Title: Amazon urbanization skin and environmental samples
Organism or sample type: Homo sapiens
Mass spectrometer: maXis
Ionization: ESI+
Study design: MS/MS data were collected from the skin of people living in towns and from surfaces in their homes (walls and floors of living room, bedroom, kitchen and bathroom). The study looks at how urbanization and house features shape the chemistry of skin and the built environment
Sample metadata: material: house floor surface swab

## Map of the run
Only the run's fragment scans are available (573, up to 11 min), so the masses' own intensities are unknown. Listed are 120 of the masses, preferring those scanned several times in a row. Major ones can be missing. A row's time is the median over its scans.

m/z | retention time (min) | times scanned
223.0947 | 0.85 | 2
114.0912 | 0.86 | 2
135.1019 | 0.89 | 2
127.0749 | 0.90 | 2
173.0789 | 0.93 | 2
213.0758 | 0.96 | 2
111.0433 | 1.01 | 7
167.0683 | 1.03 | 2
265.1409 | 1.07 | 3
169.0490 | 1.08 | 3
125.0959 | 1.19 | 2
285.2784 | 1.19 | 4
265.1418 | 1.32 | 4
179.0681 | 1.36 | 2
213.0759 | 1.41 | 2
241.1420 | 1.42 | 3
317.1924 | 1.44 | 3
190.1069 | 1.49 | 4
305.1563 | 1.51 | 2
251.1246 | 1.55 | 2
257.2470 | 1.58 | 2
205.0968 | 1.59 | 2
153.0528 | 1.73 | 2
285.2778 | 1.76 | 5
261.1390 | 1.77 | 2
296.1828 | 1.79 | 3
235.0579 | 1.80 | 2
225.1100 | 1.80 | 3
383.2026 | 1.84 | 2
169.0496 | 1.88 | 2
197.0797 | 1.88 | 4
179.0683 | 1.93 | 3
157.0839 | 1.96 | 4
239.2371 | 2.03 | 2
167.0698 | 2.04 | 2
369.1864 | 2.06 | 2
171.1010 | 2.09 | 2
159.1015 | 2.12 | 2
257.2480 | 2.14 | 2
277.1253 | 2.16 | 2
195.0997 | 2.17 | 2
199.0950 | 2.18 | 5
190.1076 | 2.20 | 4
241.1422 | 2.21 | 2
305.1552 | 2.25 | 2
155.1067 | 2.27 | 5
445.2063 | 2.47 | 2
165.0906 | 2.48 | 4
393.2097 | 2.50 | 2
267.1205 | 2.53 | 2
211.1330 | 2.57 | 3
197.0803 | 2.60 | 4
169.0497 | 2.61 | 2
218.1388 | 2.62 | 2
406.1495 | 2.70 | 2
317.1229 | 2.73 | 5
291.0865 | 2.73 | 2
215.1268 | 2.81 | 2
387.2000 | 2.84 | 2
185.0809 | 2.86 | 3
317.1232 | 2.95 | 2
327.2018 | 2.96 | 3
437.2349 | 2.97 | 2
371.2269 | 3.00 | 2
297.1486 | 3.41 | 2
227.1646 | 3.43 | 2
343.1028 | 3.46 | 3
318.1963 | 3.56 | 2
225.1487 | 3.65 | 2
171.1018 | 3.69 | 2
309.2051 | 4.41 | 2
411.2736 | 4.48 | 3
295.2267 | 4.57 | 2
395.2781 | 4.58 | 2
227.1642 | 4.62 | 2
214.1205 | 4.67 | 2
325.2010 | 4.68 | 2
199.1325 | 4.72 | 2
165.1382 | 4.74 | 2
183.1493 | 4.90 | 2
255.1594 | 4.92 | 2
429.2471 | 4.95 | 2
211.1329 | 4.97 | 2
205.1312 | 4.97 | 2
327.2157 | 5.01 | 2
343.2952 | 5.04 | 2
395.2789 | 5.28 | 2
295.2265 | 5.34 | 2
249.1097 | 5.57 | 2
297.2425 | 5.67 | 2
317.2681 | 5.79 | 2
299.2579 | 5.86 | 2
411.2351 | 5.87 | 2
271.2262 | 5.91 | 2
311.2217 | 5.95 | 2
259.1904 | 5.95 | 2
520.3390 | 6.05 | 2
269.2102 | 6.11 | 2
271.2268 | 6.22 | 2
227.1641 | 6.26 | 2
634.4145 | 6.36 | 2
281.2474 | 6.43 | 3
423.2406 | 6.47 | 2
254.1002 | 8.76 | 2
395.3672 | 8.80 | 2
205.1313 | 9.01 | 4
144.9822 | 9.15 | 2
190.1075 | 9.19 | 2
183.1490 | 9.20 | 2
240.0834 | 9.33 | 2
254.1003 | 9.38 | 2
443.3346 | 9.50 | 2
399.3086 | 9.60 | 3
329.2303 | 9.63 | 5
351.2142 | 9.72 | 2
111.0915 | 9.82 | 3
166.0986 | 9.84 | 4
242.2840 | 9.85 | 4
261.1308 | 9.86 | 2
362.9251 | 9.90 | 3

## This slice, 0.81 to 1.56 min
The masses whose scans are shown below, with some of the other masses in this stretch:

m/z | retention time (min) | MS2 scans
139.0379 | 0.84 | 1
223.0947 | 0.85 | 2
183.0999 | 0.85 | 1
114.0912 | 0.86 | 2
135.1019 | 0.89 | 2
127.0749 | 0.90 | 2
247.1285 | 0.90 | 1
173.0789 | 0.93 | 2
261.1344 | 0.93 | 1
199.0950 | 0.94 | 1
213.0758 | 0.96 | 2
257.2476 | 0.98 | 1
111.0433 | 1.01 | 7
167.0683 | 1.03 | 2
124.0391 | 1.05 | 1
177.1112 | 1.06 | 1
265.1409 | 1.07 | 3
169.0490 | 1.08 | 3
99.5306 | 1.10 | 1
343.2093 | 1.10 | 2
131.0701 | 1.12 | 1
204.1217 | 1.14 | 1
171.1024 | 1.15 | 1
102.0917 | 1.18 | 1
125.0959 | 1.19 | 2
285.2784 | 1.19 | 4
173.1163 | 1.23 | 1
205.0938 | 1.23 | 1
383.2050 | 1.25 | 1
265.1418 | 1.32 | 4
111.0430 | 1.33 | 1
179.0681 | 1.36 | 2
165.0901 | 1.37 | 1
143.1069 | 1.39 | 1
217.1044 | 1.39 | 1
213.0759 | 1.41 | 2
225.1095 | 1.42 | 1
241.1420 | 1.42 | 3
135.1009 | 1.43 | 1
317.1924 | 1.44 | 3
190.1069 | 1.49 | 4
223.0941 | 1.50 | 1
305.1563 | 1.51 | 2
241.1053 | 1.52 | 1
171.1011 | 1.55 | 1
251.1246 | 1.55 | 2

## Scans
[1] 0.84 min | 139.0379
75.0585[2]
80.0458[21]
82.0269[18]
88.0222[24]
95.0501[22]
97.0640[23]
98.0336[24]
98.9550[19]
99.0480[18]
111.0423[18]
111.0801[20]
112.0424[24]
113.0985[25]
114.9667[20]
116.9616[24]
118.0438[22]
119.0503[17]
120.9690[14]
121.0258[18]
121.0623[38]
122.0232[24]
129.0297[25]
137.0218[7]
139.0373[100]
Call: Neutral losses: CO to 111.0423. Fragments with one fitting formula: 95.0501 C6H7O+.

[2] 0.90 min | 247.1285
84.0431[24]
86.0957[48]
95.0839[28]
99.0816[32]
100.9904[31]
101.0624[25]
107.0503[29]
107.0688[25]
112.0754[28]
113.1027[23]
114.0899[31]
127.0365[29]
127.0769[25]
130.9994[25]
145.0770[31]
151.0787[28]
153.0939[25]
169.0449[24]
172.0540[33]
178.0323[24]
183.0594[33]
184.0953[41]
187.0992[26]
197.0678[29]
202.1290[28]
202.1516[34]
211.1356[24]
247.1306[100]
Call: Tentative composition C10H19N2O5+. This spectrum alone may not be enough to confirm it. Much of the strong signal is not assigned to this ion.

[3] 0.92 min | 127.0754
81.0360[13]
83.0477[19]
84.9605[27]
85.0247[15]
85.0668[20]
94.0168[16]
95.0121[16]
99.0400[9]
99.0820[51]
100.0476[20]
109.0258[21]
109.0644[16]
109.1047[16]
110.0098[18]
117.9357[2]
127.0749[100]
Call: Ion C7H11O2+, likely [M+H]+ of C7H10O2; structure open.

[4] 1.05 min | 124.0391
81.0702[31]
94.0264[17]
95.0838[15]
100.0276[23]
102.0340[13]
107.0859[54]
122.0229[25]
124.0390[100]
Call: Tentative composition C6H6NO2+.

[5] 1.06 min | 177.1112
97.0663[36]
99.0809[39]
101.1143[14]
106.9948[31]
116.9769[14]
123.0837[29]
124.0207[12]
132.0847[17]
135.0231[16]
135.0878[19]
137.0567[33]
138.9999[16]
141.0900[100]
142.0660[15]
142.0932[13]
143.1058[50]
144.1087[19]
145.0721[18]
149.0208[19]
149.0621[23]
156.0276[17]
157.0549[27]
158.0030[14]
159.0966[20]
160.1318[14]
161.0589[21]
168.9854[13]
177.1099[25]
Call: The ion is C8H17O4+. This scan alone may not settle the call. Much of the strong signal is not assigned to this ion.

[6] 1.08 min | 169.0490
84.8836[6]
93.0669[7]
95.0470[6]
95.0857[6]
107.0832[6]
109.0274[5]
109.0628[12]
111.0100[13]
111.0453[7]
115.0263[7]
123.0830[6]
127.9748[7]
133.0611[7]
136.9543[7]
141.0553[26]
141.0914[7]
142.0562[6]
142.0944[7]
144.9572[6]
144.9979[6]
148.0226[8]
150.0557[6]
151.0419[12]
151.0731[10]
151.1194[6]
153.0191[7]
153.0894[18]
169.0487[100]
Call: Tentative composition C8H9O4+.

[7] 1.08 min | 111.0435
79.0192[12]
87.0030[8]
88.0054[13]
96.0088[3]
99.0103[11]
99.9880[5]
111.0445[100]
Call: Tentative composition C6H7O2+. This scan alone may not settle the call.

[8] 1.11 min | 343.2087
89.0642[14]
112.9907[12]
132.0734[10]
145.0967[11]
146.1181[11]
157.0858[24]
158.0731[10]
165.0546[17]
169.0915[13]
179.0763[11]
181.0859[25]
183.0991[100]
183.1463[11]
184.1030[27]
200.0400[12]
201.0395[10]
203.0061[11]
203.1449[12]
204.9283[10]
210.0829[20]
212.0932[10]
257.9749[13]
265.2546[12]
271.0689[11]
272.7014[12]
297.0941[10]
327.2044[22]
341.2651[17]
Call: Fragments with one fitting formula: 146.1181 C7H16NO2+, 145.0967 C6H13N2O2+.

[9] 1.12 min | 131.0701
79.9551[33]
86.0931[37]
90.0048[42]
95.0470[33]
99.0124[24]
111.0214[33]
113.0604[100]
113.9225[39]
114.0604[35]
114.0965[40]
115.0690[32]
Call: Ion C6H11O3+, likely [M+H]+ of C6H10O3; structure open.

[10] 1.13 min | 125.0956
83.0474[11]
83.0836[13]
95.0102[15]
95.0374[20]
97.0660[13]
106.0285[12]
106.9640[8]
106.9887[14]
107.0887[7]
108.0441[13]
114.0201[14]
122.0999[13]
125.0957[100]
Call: Tentative composition C8H13O+.

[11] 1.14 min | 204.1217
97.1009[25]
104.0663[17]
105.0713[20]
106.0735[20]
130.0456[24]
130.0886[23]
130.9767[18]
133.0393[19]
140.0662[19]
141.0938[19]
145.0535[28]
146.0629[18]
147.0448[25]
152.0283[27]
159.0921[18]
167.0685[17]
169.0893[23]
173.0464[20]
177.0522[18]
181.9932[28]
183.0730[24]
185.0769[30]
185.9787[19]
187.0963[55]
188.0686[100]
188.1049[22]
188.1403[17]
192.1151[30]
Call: Tentative composition C9H18NO4+. This spectrum alone may not be enough to confirm it. Much of the strong signal is not assigned to this ion.

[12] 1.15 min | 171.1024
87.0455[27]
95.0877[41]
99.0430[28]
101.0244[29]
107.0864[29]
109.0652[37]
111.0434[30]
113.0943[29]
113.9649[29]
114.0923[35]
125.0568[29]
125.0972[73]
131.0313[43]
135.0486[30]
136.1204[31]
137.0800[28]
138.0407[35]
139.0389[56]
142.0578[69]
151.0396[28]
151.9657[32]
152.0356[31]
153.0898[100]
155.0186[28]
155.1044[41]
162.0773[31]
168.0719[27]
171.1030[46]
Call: Ion C9H15O3+, likely [M+H]+ of C9H14O3; structure open. Much of the strong signal is not assigned to this ion.

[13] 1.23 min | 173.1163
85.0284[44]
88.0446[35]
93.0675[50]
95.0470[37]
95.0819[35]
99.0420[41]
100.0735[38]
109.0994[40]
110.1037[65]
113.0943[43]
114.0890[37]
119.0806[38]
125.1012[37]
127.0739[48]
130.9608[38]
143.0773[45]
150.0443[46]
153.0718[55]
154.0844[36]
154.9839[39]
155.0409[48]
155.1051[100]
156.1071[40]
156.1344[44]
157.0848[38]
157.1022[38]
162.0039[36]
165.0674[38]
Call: Neutral losses: H2O to 155.1051, C2H6O to 127.0739, C2H4O2 to 113.0943, CH2O2 + H2O to 109.0994. Fragments with one fitting formula: 119.0806 C4H11N2O2+, 85.0284 C4H5O2+.

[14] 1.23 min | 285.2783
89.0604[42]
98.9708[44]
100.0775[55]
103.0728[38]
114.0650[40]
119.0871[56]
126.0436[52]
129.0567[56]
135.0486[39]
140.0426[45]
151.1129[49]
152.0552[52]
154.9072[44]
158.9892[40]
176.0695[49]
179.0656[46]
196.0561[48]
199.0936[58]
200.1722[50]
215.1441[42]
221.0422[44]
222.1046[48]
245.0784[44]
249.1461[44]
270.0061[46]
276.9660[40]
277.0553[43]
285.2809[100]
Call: Tentative composition C18H37O2+. This scan alone may not settle the call. Much of the strong signal is not assigned to this ion.

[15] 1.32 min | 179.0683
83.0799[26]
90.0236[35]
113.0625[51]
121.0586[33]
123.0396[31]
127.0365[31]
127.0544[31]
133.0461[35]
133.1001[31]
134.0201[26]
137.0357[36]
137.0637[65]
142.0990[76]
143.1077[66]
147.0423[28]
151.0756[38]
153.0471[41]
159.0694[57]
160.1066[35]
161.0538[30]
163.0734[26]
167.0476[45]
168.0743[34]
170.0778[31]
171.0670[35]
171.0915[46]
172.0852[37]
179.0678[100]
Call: Neutral losses: CH4O to 147.0423.

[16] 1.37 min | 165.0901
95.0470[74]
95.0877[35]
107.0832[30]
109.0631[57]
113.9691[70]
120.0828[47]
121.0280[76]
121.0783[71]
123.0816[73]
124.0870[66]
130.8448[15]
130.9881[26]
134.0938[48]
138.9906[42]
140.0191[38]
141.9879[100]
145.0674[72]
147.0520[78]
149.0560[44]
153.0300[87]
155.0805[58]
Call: Tentative composition C10H13O2+. This spectrum alone may not be enough to confirm it. Much of the strong signal is not assigned to this ion.

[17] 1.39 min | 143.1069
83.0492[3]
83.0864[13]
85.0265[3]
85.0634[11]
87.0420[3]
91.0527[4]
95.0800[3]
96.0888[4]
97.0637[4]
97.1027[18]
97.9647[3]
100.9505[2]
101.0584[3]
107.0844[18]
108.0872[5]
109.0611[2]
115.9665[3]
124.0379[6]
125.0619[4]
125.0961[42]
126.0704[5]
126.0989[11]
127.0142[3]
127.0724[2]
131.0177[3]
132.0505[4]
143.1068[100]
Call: Ion C8H15O2+, likely [M+H]+ of C8H14O2; structure open. Confidence 0.80. Class: Lactones.
Possible structures for C8H14O2 [M+H]+ (probability):
  CCCC1CCCC(=O)O1: 23%
  gamma-Octanolactone, CCCCC1CCC(=O)O1: 11%
  5,7-dimethyloxepan-2-one, CC1CCC(=O)OC(C)C1: 5%
  other: 61%

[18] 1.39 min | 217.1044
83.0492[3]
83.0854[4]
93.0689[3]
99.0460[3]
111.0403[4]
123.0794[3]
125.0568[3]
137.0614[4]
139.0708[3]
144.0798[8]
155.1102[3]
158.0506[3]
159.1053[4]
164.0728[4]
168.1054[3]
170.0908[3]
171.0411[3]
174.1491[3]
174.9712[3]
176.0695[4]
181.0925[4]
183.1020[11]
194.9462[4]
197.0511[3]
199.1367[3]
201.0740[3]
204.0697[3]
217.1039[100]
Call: No annotation.

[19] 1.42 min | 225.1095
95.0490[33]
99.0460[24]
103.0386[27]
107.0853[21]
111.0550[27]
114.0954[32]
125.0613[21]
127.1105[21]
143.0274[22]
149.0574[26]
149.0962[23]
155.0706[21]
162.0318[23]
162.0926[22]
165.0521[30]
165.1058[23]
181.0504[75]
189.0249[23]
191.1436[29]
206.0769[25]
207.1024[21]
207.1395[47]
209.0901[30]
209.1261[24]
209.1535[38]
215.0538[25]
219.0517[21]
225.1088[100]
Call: Tentative composition C10H18NaO4+. This spectrum alone may not be enough to confirm it. Much of the strong signal is not assigned to this ion.

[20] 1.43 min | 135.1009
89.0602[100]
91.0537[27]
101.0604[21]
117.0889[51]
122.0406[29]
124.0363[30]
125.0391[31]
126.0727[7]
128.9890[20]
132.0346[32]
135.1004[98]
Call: Tentative composition C6H15O3+. This scan alone may not settle the call.

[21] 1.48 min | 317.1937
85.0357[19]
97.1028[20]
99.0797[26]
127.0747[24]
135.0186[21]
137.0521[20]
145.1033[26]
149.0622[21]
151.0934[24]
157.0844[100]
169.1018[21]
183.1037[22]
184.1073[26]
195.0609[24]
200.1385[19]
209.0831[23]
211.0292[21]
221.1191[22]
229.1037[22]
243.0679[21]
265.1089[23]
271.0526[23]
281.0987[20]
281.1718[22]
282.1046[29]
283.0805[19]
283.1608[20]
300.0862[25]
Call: Neutral losses: 2 H2O to 281.1718. Fragments with one fitting formula: 169.1018 C13H13+.

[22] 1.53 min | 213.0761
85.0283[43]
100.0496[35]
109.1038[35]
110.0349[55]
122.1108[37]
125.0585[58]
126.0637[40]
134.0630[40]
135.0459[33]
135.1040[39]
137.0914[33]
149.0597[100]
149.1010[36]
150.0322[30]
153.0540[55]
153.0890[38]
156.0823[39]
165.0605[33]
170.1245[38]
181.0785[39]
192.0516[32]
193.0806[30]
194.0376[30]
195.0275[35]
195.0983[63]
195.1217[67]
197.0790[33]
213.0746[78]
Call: Assigned ions: 153.0540 C8H9O3+, 149.0597 C9H9O2+, 85.0283 C4H5O2+. Tentative composition C10H13O5+. Much of the strong signal is not assigned to this ion.

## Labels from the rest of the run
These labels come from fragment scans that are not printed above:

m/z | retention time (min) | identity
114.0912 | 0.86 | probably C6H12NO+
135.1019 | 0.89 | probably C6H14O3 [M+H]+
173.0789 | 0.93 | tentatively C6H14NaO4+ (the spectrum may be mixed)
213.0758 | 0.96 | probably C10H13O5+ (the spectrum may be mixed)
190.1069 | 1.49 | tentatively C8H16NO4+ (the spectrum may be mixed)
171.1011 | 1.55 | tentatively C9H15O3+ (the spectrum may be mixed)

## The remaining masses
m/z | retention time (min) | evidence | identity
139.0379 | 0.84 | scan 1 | not assigned
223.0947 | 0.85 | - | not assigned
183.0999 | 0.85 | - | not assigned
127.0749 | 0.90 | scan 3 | probably C7H10O2 [M+H]+
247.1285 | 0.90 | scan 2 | tentatively C10H19N2O5+ (the spectrum may be mixed)
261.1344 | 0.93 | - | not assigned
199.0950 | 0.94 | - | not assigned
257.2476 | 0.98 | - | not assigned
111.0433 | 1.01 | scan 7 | tentatively C6H7O2+
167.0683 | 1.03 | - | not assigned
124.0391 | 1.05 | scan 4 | tentatively C6H6NO2+
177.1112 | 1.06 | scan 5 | probably C8H17O4+ (the spectrum may be mixed)
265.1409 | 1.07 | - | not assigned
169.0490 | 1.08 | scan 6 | tentatively C8H9O4+
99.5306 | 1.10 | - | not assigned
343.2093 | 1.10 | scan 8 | not assigned
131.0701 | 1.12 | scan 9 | probably C6H10O3 [M+H]+
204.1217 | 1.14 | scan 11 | tentatively C9H18NO4+ (the spectrum may be mixed)
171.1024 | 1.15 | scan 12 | probably C9H14O3 [M+H]+ (the spectrum may be mixed)
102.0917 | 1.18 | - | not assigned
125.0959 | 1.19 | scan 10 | tentatively C8H13O+
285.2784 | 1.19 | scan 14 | tentatively C18H37O2+ (the spectrum may be mixed)
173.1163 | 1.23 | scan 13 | not assigned
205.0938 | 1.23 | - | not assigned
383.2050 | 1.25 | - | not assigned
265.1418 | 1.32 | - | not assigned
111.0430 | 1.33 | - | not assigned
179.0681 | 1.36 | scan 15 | not assigned
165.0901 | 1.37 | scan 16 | tentatively C10H13O2+ (the spectrum may be mixed)
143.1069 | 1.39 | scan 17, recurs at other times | probably C8H14O2 [M+H]+ (perhaps background, or a peak's tail)
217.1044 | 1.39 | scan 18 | not assigned
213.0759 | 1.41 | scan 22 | tentatively C10H13O5+ (the spectrum may be mixed)
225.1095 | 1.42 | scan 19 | tentatively C10H18NaO4+ (the spectrum may be mixed)
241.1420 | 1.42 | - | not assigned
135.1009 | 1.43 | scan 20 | tentatively C6H15O3+
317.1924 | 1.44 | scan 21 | not assigned
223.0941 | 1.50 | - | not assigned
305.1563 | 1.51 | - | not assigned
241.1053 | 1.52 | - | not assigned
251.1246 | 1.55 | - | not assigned